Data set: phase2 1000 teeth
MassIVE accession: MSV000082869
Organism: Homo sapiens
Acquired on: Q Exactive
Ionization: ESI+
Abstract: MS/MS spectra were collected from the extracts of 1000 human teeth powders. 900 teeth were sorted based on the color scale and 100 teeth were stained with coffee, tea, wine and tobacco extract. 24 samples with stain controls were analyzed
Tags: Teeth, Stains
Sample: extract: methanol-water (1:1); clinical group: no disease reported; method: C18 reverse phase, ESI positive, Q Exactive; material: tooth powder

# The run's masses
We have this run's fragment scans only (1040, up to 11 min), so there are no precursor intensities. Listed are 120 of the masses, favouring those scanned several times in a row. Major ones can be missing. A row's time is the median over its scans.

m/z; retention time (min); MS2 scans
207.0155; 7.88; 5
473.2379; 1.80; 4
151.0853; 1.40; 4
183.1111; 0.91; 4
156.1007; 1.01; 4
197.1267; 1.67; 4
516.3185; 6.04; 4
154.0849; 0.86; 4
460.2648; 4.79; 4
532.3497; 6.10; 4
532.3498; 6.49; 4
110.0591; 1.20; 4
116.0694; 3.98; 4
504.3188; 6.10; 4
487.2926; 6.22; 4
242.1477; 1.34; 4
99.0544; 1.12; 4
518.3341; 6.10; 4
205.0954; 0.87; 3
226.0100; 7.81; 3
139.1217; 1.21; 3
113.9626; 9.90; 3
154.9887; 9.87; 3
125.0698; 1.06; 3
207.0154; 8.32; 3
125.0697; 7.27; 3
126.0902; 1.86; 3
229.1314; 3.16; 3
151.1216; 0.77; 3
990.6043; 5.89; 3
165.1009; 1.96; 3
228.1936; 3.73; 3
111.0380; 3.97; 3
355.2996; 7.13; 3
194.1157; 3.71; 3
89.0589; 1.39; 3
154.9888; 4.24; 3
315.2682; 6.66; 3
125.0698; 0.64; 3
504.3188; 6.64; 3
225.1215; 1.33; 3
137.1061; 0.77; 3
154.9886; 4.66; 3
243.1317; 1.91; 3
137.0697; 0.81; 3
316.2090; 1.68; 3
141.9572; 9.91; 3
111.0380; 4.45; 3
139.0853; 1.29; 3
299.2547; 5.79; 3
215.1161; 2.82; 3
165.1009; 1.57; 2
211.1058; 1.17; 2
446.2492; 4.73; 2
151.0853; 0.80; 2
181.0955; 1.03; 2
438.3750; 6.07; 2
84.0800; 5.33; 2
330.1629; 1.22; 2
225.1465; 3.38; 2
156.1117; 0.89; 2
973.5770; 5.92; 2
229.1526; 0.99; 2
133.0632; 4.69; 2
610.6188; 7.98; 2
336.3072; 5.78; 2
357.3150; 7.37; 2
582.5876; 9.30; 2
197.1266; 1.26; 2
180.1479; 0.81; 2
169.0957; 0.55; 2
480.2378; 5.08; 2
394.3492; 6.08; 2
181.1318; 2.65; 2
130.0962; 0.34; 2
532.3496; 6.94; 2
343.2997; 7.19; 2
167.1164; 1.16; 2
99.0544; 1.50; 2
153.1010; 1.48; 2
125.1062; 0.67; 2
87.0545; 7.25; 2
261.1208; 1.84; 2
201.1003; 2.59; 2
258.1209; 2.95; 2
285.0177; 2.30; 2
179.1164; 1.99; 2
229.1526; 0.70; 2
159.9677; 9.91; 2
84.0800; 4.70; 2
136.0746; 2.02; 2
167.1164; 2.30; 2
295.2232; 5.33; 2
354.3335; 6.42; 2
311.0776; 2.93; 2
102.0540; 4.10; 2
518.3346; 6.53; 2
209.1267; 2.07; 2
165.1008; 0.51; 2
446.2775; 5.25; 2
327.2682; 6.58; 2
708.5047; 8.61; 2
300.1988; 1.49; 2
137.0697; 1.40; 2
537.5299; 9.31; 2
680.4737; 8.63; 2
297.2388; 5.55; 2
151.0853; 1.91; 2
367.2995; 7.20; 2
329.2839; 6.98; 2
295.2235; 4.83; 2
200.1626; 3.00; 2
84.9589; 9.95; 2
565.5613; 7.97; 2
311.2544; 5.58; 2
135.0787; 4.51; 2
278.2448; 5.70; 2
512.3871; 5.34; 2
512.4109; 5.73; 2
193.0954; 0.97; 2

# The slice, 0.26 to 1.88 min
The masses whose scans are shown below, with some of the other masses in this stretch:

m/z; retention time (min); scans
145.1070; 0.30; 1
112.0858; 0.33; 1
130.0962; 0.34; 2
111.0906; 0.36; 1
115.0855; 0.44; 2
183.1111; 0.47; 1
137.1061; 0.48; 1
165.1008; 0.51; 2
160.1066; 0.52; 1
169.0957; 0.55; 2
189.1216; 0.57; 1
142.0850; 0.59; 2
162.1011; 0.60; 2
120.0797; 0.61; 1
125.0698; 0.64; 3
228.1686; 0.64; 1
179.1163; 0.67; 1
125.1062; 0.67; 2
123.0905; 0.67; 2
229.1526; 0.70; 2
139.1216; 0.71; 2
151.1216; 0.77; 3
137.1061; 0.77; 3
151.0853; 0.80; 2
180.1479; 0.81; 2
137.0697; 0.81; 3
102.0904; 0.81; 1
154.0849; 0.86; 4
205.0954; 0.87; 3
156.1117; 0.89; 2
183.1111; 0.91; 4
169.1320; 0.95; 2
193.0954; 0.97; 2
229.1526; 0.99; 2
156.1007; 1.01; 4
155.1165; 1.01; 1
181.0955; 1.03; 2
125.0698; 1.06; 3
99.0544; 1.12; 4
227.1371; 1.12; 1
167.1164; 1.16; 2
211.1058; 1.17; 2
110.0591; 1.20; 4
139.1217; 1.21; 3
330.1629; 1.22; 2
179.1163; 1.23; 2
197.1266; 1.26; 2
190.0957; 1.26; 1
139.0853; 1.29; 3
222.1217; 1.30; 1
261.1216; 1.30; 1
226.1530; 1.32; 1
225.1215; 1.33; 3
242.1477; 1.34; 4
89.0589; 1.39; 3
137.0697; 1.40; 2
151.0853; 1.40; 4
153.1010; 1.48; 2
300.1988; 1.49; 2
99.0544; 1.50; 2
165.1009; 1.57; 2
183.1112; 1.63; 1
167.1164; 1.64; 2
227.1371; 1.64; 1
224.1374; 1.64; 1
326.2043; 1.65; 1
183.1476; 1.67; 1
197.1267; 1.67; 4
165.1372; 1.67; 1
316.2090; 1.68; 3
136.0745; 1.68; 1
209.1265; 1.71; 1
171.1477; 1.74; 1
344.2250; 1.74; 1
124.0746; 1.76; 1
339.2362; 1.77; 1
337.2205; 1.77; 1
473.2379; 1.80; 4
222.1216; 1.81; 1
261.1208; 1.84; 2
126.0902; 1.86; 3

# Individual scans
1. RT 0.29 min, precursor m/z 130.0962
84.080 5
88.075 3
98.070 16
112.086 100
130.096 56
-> Composition C5H12N3O+; not identified further.
Fragment ions: 130.096 = C5H12N3O+ precursor; 112.086 = C5H10N3+ loss of H2O; 98.070 = C4H8N3+ loss of CH4O
Structure candidates for C5H11N3O [M+H]+, most likely first: 0.25 4-guanidinobutanal, N=C(N)NCCCC=O; 0.09 2-hydroxypyrrolidine-1-carboximidamide, N=C(N)N1CCCC1O; 0.04 CN1C(N)=NCCC1O (in silico); 0.04 2-(4,5-dihydro-1H-imidazol-2-ylamino)ethanol, OCCNC1=NCCN1; 0.04 2-(2-amino-4,5-dihydroimidazol-1-yl)ethanol, NC1=NCCN1CCO; 0.54 something else

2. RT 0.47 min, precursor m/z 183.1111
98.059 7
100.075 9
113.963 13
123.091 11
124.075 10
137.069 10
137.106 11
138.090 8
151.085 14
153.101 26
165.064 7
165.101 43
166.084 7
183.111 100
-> Likely formula C9H14N2O2 ([M+H]+, ion C9H15N2O2+).
Fragment ions: 183.111 = C9H15N2O2+ precursor; 166.084 = C9H12NO2+ loss of NH3; 165.101 = C9H13N2O+ loss of H2O; 153.101 = C8H13N2O+ loss of CH2O; 151.085 = C8H11N2O+ loss of CH4O; 138.090 = C8H12NO+ loss of CH3NO; 137.106 = C8H13N2+ loss of CH2O2; 137.069 = C7H9N2O+ loss of C2H6O; 124.075 = C7H10NO+ loss of C2H5NO; 123.091 = C7H11N2+ loss of C2H4O2; 100.075 = C5H10NO+ loss of C4H5NO; 98.059 = C5H8NO+ loss of C4H7NO

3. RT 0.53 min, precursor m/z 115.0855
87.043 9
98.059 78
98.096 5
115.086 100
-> Composition C5H11N2O+; not identified further.
Fragment ions: 115.086 = C5H11N2O+ precursor; 98.059 = C5H8NO+ loss of NH3

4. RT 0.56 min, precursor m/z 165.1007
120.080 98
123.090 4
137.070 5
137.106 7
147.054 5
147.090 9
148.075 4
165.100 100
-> Composition C9H13N2O+; not identified further.
Fragment ions: 165.100 = C9H13N2O+ precursor; 148.075 = C9H10NO+ loss of NH3; 147.090 = C9H11N2+ loss of H2O; 137.106 = C8H13N2+ loss of CO; 137.070 = C7H9N2O+ loss of C2H4; 123.090 = C7H11N2+ loss of C2H2O; 120.080 = C8H10N+ loss of CH3NO

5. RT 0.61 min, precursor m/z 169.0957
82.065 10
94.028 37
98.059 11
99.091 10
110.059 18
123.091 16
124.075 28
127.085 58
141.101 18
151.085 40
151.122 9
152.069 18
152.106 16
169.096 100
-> Composition C8H13N2O2+; not identified further.
Fragment ions: 169.096 = C8H13N2O2+ precursor; 152.069 = C8H10NO2+ loss of NH3; 151.085 = C8H11N2O+ loss of H2O; 141.101 = C7H13N2O+ loss of CO; 127.085 = C6H11N2O+ loss of C2H2O; 124.075 = C7H10NO+ loss of CH3NO; 123.091 = C7H11N2+ loss of CH2O2; 110.059 = C6H8NO+ loss of C2H5NO; 99.091 = C5H11N2+ loss of C3H2O2; 98.059 = C5H8NO+ loss of C3H5NO; 94.028 = C5H4NO+ loss of C3H9NO; 82.065 = C5H8N+ loss of C3H5NO2

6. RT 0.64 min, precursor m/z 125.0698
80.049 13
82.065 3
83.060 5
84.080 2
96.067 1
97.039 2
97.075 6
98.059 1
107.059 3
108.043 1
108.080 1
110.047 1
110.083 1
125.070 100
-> Likely formula C6H8N2O ([M+H]+, ion C6H9N2O+).
Fragment ions: 125.070 = C6H9N2O+ precursor; 110.047 = C5H6N2O+•; 108.043 = C6H6NO+ loss of NH3; 107.059 = C6H7N2+ loss of H2O; 98.059 = C5H8NO+ loss of HCN; 97.075 = C5H9N2+ loss of CO; 97.039 = C4H5N2O+ loss of C2H4; 83.060 = C4H7N2+ loss of C2H2O; 82.065 = C5H8N+ loss of HNCO; 80.049 = C5H6N+ loss of CH3NO
Structure candidates for C6H8N2O [M+H]+, most likely first: 0.10 5-ethyl-1H-pyrimidin-2-one, CCc1cnc(=O)[nH]c1; 0.04 5-prop-2-enyl-1H-imidazol-4-ol, C=CCc1[nH]cnc1O; 0.86 something else

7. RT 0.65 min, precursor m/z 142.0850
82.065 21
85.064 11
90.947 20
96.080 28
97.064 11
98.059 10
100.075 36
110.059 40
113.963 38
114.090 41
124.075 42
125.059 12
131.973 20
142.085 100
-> Composition C7H12NO2+; not identified further.
Fragment ions: 142.085 = C7H12NO2+ precursor; 125.059 = C7H9O2+ loss of NH3; 124.075 = C7H10NO+ loss of H2O; 114.090 = C6H12NO+ loss of CO; 110.059 = C6H8NO+ loss of CH4O; 100.075 = C5H10NO+ loss of C2H2O; 98.059 = C5H8NO+ loss of C2H4O; 97.064 = C6H9O+ loss of CH3NO; 96.080 = C6H10N+ loss of CH2O2; 85.064 = C5H9O+ loss of C2H3NO; 82.065 = C5H8N+ loss of C2H4O2

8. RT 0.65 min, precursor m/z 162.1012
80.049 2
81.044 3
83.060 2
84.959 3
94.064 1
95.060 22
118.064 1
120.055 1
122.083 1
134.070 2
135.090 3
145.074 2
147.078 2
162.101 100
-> Composition C9H12N3+; not identified further.
Fragment ions: 162.101 = C9H12N3+ precursor; 145.074 = C9H9N2+ loss of NH3; 135.090 = C8H11N2+ loss of HCN; 134.070 = C7H8N3+ loss of C2H4; 120.055 = C6H6N3+ loss of C3H6; 118.064 = C8H8N+ loss of CH4N2; 95.060 = C5H7N2+ loss of C4H5N; 94.064 = C6H8N+ loss of C3H4N2; 83.060 = C4H7N2+ loss of C5H5N; 81.044 = C4H5N2+ loss of C5H7N; 80.049 = C5H6N+ loss of C4H6N2

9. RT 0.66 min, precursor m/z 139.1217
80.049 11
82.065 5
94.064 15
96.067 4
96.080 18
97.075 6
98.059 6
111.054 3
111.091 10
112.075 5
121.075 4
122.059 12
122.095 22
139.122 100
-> Likely formula C8H14N2 ([M+H]+, ion C8H15N2+).
Fragment ions: 139.122 = C8H15N2+ precursor; 122.095 = C8H12N+ loss of NH3; 111.091 = C6H11N2+ loss of C2H4; 97.075 = C5H9N2+ loss of C3H6; 96.080 = C6H10N+ loss of C2H5N; 94.064 = C6H8N+ loss of C2H7N; 82.065 = C5H8N+ loss of C3H7N; 80.049 = C5H6N+ loss of C3H9N

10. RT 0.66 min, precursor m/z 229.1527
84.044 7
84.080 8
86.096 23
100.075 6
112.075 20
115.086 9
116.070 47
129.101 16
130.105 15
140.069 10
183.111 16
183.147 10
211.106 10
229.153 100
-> Likely formula C11H20N2O3 ([M+H]+, ion C11H21N2O3+). Class: Carboxylic acids and derivatives.
Fragment ions: 229.153 = C11H21N2O3+ precursor; 183.147 = C10H19N2O+ loss of CH2O2; 183.111 = C9H15N2O2+ loss of C2H6O; 140.069 = C7H10NO2+ loss of C4H11NO; 129.101 = C6H13N2O+ loss of C5H8O2; 116.070 = C5H10NO2+ loss of C6H11NO; 115.086 = C5H11N2O+ loss of C6H10O2; 112.075 = C6H10NO+ loss of C5H11NO2; 100.075 = C5H10NO+ loss of C6H11NO2; 86.096 = C5H12N+ loss of C6H9NO3; 84.080 = C5H10N+ loss of C6H11NO3; 84.044 = C4H6NO+ loss of C7H15NO2
Structure candidates for C11H20N2O3 [M+H]+, most likely first: 0.05 Leucylproline, CC(C)CC(N)C(=O)N1CCCC1C(=O)O; 0.04 Pro-ile, CCC(C)C(NC(=O)C1CCCN1)C(=O)O; 0.04 H-Ile-Pro-OH, CCC(C)C(N)C(=O)N1CCCC1C(=O)O; 0.87 something else

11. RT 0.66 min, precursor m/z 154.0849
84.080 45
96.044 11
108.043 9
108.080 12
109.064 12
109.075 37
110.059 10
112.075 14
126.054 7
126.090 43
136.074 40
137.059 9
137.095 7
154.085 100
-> Composition C8H12NO2+; not identified further.
Fragment ions: 154.085 = C8H12NO2+ precursor; 137.059 = C8H9O2+ loss of NH3; 136.074 = C8H10NO+ loss of H2O; 126.090 = C7H12NO+ loss of CO; 126.054 = C6H8NO2+ loss of C2H4; 112.075 = C6H10NO+ loss of C2H2O; 110.059 = C6H8NO+ loss of C2H4O; 109.064 = C7H9O+ loss of CH3NO; 108.080 = C7H10N+ loss of CH2O2; 108.043 = C6H6NO+ loss of C2H6O; 96.044 = C5H6NO+ loss of C3H6O; 84.080 = C5H10N+ loss of C3H2O2

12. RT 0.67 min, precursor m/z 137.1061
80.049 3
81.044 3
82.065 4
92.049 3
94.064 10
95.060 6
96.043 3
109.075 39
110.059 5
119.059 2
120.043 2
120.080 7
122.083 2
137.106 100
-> Composition C8H13N2+; not identified further.
Fragment ions: 137.106 = C8H13N2+ precursor; 120.080 = C8H10N+ loss of NH3; 109.075 = C6H9N2+ loss of C2H4; 95.060 = C5H7N2+ loss of C3H6; 94.064 = C6H8N+ loss of C2H5N; 92.049 = C6H6N+ loss of C2H7N; 82.065 = C5H8N+ loss of C3H5N; 81.044 = C4H5N2+ loss of C4H8; 80.049 = C5H6N+ loss of C3H7N

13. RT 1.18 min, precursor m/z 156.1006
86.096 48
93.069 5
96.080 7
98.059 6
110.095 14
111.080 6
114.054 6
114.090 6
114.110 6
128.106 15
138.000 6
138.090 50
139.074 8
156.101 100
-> Likely formula C8H13NO2 ([M+H]+, ion C8H14NO2+).
Fragment ions: 156.101 = C8H14NO2+ precursor; 139.074 = C8H11O2+ loss of NH3; 138.090 = C8H12NO+ loss of H2O; 128.106 = C7H14NO+ loss of CO; 114.090 = C6H12NO+ loss of C2H2O; 114.054 = C5H8NO2+ loss of C3H6; 111.080 = C7H11O+ loss of CH3NO; 110.095 = C7H12N+ loss of CH2O2; 98.059 = C5H8NO+ loss of C3H6O; 96.080 = C6H10N+ loss of C2H4O2; 93.069 = C7H9+ loss of CH5NO2; 86.096 = C5H12N+ loss of C3H2O2

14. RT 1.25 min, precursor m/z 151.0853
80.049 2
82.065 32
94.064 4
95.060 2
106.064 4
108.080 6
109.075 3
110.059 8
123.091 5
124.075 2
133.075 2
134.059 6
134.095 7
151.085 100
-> Composition C8H11N2O+; not identified further.
Fragment ions: 151.085 = C8H11N2O+ precursor; 134.059 = C8H8NO+ loss of NH3; 133.075 = C8H9N2+ loss of H2O; 124.075 = C7H10NO+ loss of HCN; 123.091 = C7H11N2+ loss of CO; 110.059 = C6H8NO+ loss of C2H3N; 109.075 = C6H9N2+ loss of C2H2O; 108.080 = C7H10N+ loss of HNCO; 106.064 = C7H8N+ loss of CH3NO; 95.060 = C5H7N2+ loss of C3H4O; 94.064 = C6H8N+ loss of C2H3NO; 82.065 = C5H8N+ loss of C3H3NO; 80.049 = C5H6N+ loss of C3H5NO

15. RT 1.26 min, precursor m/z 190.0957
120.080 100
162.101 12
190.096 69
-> Likely formula C10H11N3O ([M+H]+, ion C10H12N3O+).
Fragment ions: 190.096 = C10H12N3O+ precursor; 162.101 = C9H12N3+ loss of CO; 120.080 = C8H10N+ loss of C2H2N2O
Structure candidates for C10H11N3O [M+H]+, most likely first: 0.13 2-amino-4-benzyl-1,4-dihydroimidazol-5-one, NC1=NC(Cc2ccccc2)C(=O)N1; 0.87 something else

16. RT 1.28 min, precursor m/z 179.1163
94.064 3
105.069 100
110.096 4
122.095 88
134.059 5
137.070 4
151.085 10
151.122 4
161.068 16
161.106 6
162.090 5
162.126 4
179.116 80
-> Composition C10H15N2O+; not identified further.
Fragment ions: 179.116 = C10H15N2O+ precursor; 162.090 = C10H12NO+ loss of NH3; 161.106 = C10H13N2+ loss of H2O; 151.085 = C8H11N2O+ loss of C2H4; 134.059 = C8H8NO+ loss of C2H7N; 122.095 = C8H12N+ loss of C2H3NO; 110.096 = C7H12N+ loss of C3H3NO; 105.069 = C8H9+ loss of C2H6N2O

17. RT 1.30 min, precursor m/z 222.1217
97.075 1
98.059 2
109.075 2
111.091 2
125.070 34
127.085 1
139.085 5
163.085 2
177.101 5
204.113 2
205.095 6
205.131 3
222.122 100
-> Composition C11H16N3O2+; not identified further.
Fragment ions: 222.122 = C11H16N3O2+ precursor; 205.095 = C11H13N2O2+ loss of NH3; 177.101 = C10H13N2O+ loss of CH3NO; 163.085 = C9H11N2O+ loss of C2H5NO; 139.085 = C7H11N2O+ loss of C4H5NO; 125.070 = C6H9N2O+ loss of C5H7NO; 111.091 = C6H11N2+ loss of C5H5NO2; 109.075 = C6H9N2+ loss of C5H7NO2; 98.059 = C5H8NO+ loss of C6H8N2O

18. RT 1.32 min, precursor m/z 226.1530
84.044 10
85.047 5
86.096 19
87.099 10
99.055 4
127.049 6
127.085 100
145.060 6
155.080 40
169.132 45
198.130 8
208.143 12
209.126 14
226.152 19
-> Likely formula C11H19N3O2 ([M+H]+, ion C11H20N3O2+). Class: Carboxylic acids and derivatives.
Fragment ions: 226.152 = C11H20N3O2+ precursor; 209.126 = C11H17N2O2+ loss of NH3; 208.143 = C11H18N3O+ loss of H2O; 169.132 = C9H17N2O+ loss of C2H3NO; 155.080 = C7H11N2O2+ loss of C4H9N; 127.085 = C6H11N2O+ loss of C5H9NO; 127.049 = C5H7N2O2+ loss of C6H13N; 86.096 = C5H12N+ loss of C6H8N2O2; 84.044 = C4H6NO+ loss of C7H14N2O
Structure candidates for C11H19N3O2 [M+H]+, most likely first: 0.10 NCC(=O)N1CCCC1C(=O)N1CCCC1 (in silico); 0.90 something else

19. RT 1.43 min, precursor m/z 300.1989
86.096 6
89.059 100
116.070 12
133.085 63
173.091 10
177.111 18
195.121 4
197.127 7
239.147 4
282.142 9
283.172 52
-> Hexaethylene glycol, OCCOCCOCCOCCOCCOCCO; C12H26O7, [M+NH4]+. No standard was run. Class: Organooxygen compounds.
Fragment ions: 283.172 = C12H27O7+ loss of NH3; 195.121 = C8H19O5+ (*OCCOCCOCCOCCO); 133.085 = C6H13O3+ (*CCOCCOCCO); 89.059 = C4H9O2+ (*CCOCCO)
Structure candidates for C12H26O7 [M+NH4]+, most likely first: 0.92 Hexaethylene glycol, OCCOCCOCCOCCOCCOCCO; 0.08 something else

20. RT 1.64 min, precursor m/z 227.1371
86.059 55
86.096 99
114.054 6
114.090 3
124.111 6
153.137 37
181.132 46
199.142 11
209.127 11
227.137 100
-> Likely formula C11H18N2O3 ([M+H]+, ion C11H19N2O3+). Class: Carboxylic acids and derivatives.
Fragment ions: 227.137 = C11H19N2O3+ precursor; 209.127 = C11H17N2O2+ loss of H2O; 199.142 = C10H19N2O2+ loss of CO; 181.132 = C10H17N2O+ loss of CH2O2; 153.137 = C9H17N2+ loss of C2H2O3; 124.111 = C8H14N+ loss of C3H5NO3; 114.054 = C5H8NO2+ loss of C6H11NO; 86.096 = C5H12N+ loss of C6H7NO3; 86.059 = C4H8NO+ loss of C7H11NO2
Structure candidates for C11H18N2O3 [M+H]+, most likely first: 0.27 CC(C)CC1NC(=O)C2C(O)CCN2C1=O; 0.12 cyclo(L-Leu-L-4-Hyp), CC(C)CC1NC(=O)C2CC(O)CN2C1=O; 0.09 cyclo(2-Hydroxy-Pro-Leu), CC(C)CC1NC(=O)C2(O)CCCN2C1=O; 0.06 CCC(C)C1NC(=O)C2C(O)CCN2C1=O; 0.06 CC(C)CC1N=C(O)C2CCC(O)N2C1=O; 0.40 something else

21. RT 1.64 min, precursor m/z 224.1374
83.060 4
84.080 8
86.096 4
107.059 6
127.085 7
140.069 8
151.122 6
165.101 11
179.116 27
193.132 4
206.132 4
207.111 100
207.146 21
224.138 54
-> Likely formula C11H17N3O2 ([M+H]+, ion C11H18N3O2+).
Fragment ions: 224.138 = C11H18N3O2+ precursor; 207.111 = C11H15N2O2+ loss of NH3; 179.116 = C10H15N2O+ loss of CH3NO; 165.101 = C9H13N2O+ loss of C2H5NO; 151.122 = C9H15N2+ loss of C2H3NO2; 140.069 = C7H10NO2+ loss of C4H8N2; 127.085 = C6H11N2O+ loss of C5H7NO; 107.059 = C6H7N2+ loss of C5H11NO2; 84.080 = C5H10N+ loss of C6H8N2O2

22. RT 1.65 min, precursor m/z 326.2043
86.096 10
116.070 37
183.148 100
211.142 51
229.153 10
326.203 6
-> Likely formula C16H27N3O4 ([M+H]+, ion C16H28N3O4+).
Fragment ions: 326.203 = C16H28N3O4+ precursor; 229.153 = C11H21N2O3+ loss of C5H7NO; 211.142 = C11H19N2O2+ loss of C5H9NO2; 183.148 = C10H19N2O+ loss of C6H9NO3; 116.070 = C5H10NO2+; 86.096 = C5H12N+
Structure candidates for C16H27N3O4 [M+H]+, most likely first: 0.47 Pro-Ile-Pro, CCC(C)C(NC(=O)C1CCCN1)C(=O)N1CCCC1C(=O)O; 0.14 Pro-Leu-Pro, CC(C)CC(NC(=O)C1CCCN1)C(=O)N1CCCC1C(=O)O; 0.39 something else

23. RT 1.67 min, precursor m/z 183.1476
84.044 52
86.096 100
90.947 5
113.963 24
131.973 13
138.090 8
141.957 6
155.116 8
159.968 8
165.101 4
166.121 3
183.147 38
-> Composition C10H19N2O+; not identified further.
Fragment ions: 183.147 = C10H19N2O+ precursor; 155.116 = C8H15N2O+ loss of C2H4; 138.090 = C8H12NO+ loss of C2H7N; 86.096 = C5H12N+ loss of C5H7NO; 84.044 = C4H6NO+ loss of C6H13N

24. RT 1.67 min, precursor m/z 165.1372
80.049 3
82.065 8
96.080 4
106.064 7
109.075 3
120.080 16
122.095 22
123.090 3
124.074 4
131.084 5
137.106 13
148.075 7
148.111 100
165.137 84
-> Likely formula C10H16N2 ([M+H]+, ion C10H17N2+).
Fragment ions: 165.137 = C10H17N2+ precursor; 148.111 = C10H14N+ loss of NH3; 137.106 = C8H13N2+ loss of C2H4; 122.095 = C8H12N+ loss of C2H5N; 120.080 = C8H10N+ loss of C2H7N; 106.064 = C7H8N+ loss of C3H9N; 96.080 = C6H10N+ loss of C4H7N; 82.065 = C5H8N+ loss of C5H9N

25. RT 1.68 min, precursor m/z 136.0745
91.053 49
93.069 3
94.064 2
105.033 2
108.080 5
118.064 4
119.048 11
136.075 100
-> Composition C8H10NO+; not identified further.
Fragment ions: 136.075 = C8H10NO+ precursor; 119.048 = C8H7O+ loss of NH3; 118.064 = C8H8N+ loss of H2O; 108.080 = C7H10N+ loss of CO; 93.069 = C7H9+ loss of HNCO; 91.053 = C7H7+ loss of CH3NO

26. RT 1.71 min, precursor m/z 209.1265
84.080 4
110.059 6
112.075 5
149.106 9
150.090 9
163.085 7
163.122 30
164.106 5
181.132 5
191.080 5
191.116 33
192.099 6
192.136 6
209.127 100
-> Composition C11H17N2O2+; not identified further.
Fragment ions: 209.127 = C11H17N2O2+ precursor; 192.099 = C11H14NO2+ loss of NH3; 191.116 = C11H15N2O+ loss of H2O; 181.132 = C10H17N2O+ loss of CO; 164.106 = C10H14NO+ loss of CH3NO; 163.122 = C10H15N2+ loss of CH2O2; 163.085 = C9H11N2O+ loss of C2H6O; 150.090 = C9H12NO+ loss of C2H5NO; 149.106 = C9H13N2+ loss of C2H4O2; 112.075 = C6H10NO+ loss of C5H7NO; 110.059 = C6H8NO+ loss of C5H9NO; 84.080 = C5H10N+ loss of C6H7NO2

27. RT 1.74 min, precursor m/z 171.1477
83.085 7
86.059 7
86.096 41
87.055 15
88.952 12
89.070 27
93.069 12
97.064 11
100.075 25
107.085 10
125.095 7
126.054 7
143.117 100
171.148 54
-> Likely formula C9H18N2O ([M+H]+, ion C9H19N2O+).
Fragment ions: 171.148 = C9H19N2O+ precursor; 143.117 = C7H15N2O+ loss of C2H4; 125.095 = C8H13O+ loss of CH6N2; 107.085 = C8H11+; 100.075 = C5H10NO+ loss of C4H9N; 97.064 = C6H9O+ loss of C3H10N2; 93.069 = C7H9+; 89.070 = C3H9N2O+ loss of C6H10; 87.055 = C3H7N2O+ loss of C6H12; 86.096 = C5H12N+ loss of C4H7NO; 86.059 = C4H8NO+ loss of C5H11N; 83.085 = C6H11+ loss of C3H8N2O

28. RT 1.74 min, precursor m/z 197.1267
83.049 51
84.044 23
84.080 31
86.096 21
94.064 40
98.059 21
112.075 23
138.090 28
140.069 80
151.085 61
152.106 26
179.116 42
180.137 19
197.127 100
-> Composition C10H17N2O2+; not identified further.
Fragment ions: 197.127 = C10H17N2O2+ precursor; 179.116 = C10H15N2O+ loss of H2O; 152.106 = C9H14NO+ loss of CH3NO; 151.085 = C8H11N2O+ loss of C2H6O; 140.069 = C7H10NO2+ loss of C3H7N; 138.090 = C8H12NO+ loss of C2H5NO; 112.075 = C6H10NO+ loss of C4H7NO; 98.059 = C5H8NO+ loss of C5H9NO; 94.064 = C6H8N+ loss of C4H9NO2; 86.096 = C5H12N+ loss of C5H5NO2; 84.080 = C5H10N+ loss of C5H7NO2; 84.044 = C4H6NO+ loss of C6H11NO; 83.049 = C5H7O+ loss of C5H10N2O

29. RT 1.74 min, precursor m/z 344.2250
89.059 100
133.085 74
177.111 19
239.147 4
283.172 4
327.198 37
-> heptaethylene glycol, OCCOCCOCCOCCOCCOCCOCCO; C14H30O8, [M+NH4]+. No standard was run. Class: Organooxygen compounds.
Fragment ions: 327.198 = C14H31O8+ loss of NH3; 177.111 = C8H17O4+ (*CCOCCOCCOCCO); 133.085 = C6H13O3+ (*CCOCCOCCO); 89.059 = C4H9O2+ (*CCOCCO)
Structure candidates for C14H30O8 [M+NH4]+, most likely first: 0.96 heptaethylene glycol, OCCOCCOCCOCCOCCOCCOCCO; 0.04 something else

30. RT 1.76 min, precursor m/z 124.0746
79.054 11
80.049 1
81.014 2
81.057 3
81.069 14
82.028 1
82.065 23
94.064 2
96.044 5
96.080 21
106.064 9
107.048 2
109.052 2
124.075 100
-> Composition C7H10NO+; not identified further.
Fragment ions: 124.075 = C7H10NO+ precursor; 107.048 = C7H7O+ loss of NH3; 106.064 = C7H8N+ loss of H2O; 96.080 = C6H10N+ loss of CO; 96.044 = C5H6NO+ loss of C2H4; 94.064 = C6H8N+ loss of CH2O; 82.065 = C5H8N+ loss of C2H2O; 82.028 = C4H4NO+ loss of C3H6; 81.069 = C6H9+ loss of HNCO; 80.049 = C5H6N+ loss of C2H4O; 79.054 = C6H7+ loss of CH3NO

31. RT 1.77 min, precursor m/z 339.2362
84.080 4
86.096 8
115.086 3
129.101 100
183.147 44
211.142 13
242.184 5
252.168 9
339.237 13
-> Best formula C17H30N4O3 as [M+H]+; not identified further.
Fragment ions: 339.237 = C17H31N4O3+ precursor; 252.168 = C13H22N3O2+ loss of C4H9NO; 242.184 = C12H24N3O2+ loss of C5H7NO; 211.142 = C11H19N2O2+ loss of C6H12N2O; 183.147 = C10H19N2O+ loss of C7H12N2O2; 129.101 = C6H13N2O+; 86.096 = C5H12N+

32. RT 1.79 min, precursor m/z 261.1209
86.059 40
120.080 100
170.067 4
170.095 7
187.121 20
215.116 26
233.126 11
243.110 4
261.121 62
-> Formula C14H16N2O3, ion [M+H]+. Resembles cyclo(-L-Phe-D-6-Hyp) (O=C1C(Cc2ccccc2)NC(=O)C2(O)CCCN12) but not peak for peak; possibly an isomer. (Carboxylic acids and derivatives).
Fragment ions: 261.121 = C14H17N2O3+ precursor; 215.116 = C13H15N2O+ loss of CH2O2; 187.121 = C12H15N2+ loss of C2H2O3; 170.095 = C12H12N+ loss of C2H5NO3; 120.080 = C8H10N+ loss of C6H7NO3; 86.059 = C4H8NO+ loss of C10H9NO2

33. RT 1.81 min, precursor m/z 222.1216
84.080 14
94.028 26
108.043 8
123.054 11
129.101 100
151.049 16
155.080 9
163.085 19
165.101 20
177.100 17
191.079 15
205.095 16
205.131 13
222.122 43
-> Best ion formula, uncertain: C11H16N3O2+.
Fragment ions: 222.122 = C11H16N3O2+ precursor; 205.095 = C11H13N2O2+ loss of NH3; 191.079 = C10H11N2O2+ loss of CH5N; 177.100 = C10H13N2O+ loss of CH3NO; 165.101 = C9H13N2O+ loss of C2H3NO; 163.085 = C9H11N2O+ loss of C2H5NO; 155.080 = C7H11N2O2+ loss of C4H5N; 151.049 = C7H7N2O2+ loss of C4H9N; 129.101 = C6H13N2O+ loss of C5H3NO; 123.054 = C6H7N2O+ loss of C5H9NO; 108.043 = C6H6NO+ loss of C5H10N2O; 94.028 = C5H4NO+ loss of C6H12N2O; 84.080 = C5H10N+ loss of C6H6N2O2

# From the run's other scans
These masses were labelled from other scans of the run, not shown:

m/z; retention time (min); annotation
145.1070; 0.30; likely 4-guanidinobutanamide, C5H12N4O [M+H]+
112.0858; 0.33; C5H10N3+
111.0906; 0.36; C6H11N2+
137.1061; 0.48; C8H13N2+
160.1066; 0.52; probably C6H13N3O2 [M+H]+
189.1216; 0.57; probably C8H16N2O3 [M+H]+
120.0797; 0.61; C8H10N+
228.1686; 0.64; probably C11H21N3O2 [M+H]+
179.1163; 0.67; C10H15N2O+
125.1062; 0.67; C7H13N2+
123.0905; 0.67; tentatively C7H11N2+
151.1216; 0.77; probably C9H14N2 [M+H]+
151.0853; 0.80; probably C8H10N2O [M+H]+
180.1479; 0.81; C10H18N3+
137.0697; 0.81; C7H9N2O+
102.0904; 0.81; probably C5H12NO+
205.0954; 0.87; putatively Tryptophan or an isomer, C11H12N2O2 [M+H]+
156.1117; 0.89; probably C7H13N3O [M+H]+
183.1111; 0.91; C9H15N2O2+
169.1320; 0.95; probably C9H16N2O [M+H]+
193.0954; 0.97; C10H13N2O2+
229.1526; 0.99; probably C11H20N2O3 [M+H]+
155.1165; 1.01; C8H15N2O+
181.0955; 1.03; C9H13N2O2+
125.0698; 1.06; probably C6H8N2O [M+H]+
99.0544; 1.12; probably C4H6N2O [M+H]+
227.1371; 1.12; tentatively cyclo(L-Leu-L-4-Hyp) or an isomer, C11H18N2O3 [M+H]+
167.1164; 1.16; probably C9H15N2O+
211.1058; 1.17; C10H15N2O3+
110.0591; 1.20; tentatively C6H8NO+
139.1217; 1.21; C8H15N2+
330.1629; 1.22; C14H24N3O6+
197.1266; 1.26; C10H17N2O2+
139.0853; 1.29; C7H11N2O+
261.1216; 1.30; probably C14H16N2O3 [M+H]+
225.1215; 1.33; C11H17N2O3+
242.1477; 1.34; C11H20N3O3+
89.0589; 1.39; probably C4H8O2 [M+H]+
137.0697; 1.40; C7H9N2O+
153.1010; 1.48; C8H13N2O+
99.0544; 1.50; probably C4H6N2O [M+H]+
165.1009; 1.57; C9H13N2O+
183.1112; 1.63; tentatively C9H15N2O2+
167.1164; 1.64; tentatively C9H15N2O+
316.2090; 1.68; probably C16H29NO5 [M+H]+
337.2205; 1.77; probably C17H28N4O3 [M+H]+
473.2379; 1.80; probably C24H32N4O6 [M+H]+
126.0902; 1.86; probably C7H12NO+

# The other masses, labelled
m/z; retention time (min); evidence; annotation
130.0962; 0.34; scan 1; C5H12N3O+
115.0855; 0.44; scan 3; C5H11N2O+
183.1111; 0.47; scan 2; probably C9H14N2O2 [M+H]+
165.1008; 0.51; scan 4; C9H13N2O+
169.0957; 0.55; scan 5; C8H13N2O2+
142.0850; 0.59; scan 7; C7H12NO2+
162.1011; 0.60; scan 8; C9H12N3+
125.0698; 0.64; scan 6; probably C6H8N2O [M+H]+
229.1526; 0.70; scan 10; probably C11H20N2O3 [M+H]+
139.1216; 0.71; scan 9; probably C8H14N2 [M+H]+
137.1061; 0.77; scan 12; C8H13N2+
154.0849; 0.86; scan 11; C8H12NO2+
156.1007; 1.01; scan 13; probably C8H13NO2 [M+H]+
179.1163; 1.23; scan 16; C10H15N2O+
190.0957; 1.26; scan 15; probably C10H11N3O [M+H]+
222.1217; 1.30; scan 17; C11H16N3O2+
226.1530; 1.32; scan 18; probably C11H19N3O2 [M+H]+
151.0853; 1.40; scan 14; C8H11N2O+
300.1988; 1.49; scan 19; Hexaethylene glycol, C12H26O7 [M+NH4]+, usually a lab contaminant
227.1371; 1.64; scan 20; probably C11H18N2O3 [M+H]+
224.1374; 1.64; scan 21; probably C11H17N3O2 [M+H]+
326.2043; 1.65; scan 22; probably C16H27N3O4 [M+H]+
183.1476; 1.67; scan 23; C10H19N2O+
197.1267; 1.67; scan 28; C10H17N2O2+
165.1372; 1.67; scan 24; probably C10H16N2 [M+H]+
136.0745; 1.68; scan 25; C8H10NO+
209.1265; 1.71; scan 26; C11H17N2O2+
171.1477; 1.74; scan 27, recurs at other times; probably C9H18N2O [M+H]+ (perhaps background, or a peak's tail)
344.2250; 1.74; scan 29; heptaethylene glycol, C14H30O8 [M+NH4]+, usually a lab contaminant
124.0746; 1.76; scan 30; C7H10NO+
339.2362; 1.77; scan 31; probably C17H30N4O3 [M+H]+
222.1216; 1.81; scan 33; tentatively C11H16N3O2+
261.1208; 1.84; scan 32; tentatively cyclo(-L-Phe-D-6-Hyp) or an isomer, C14H16N2O3 [M+H]+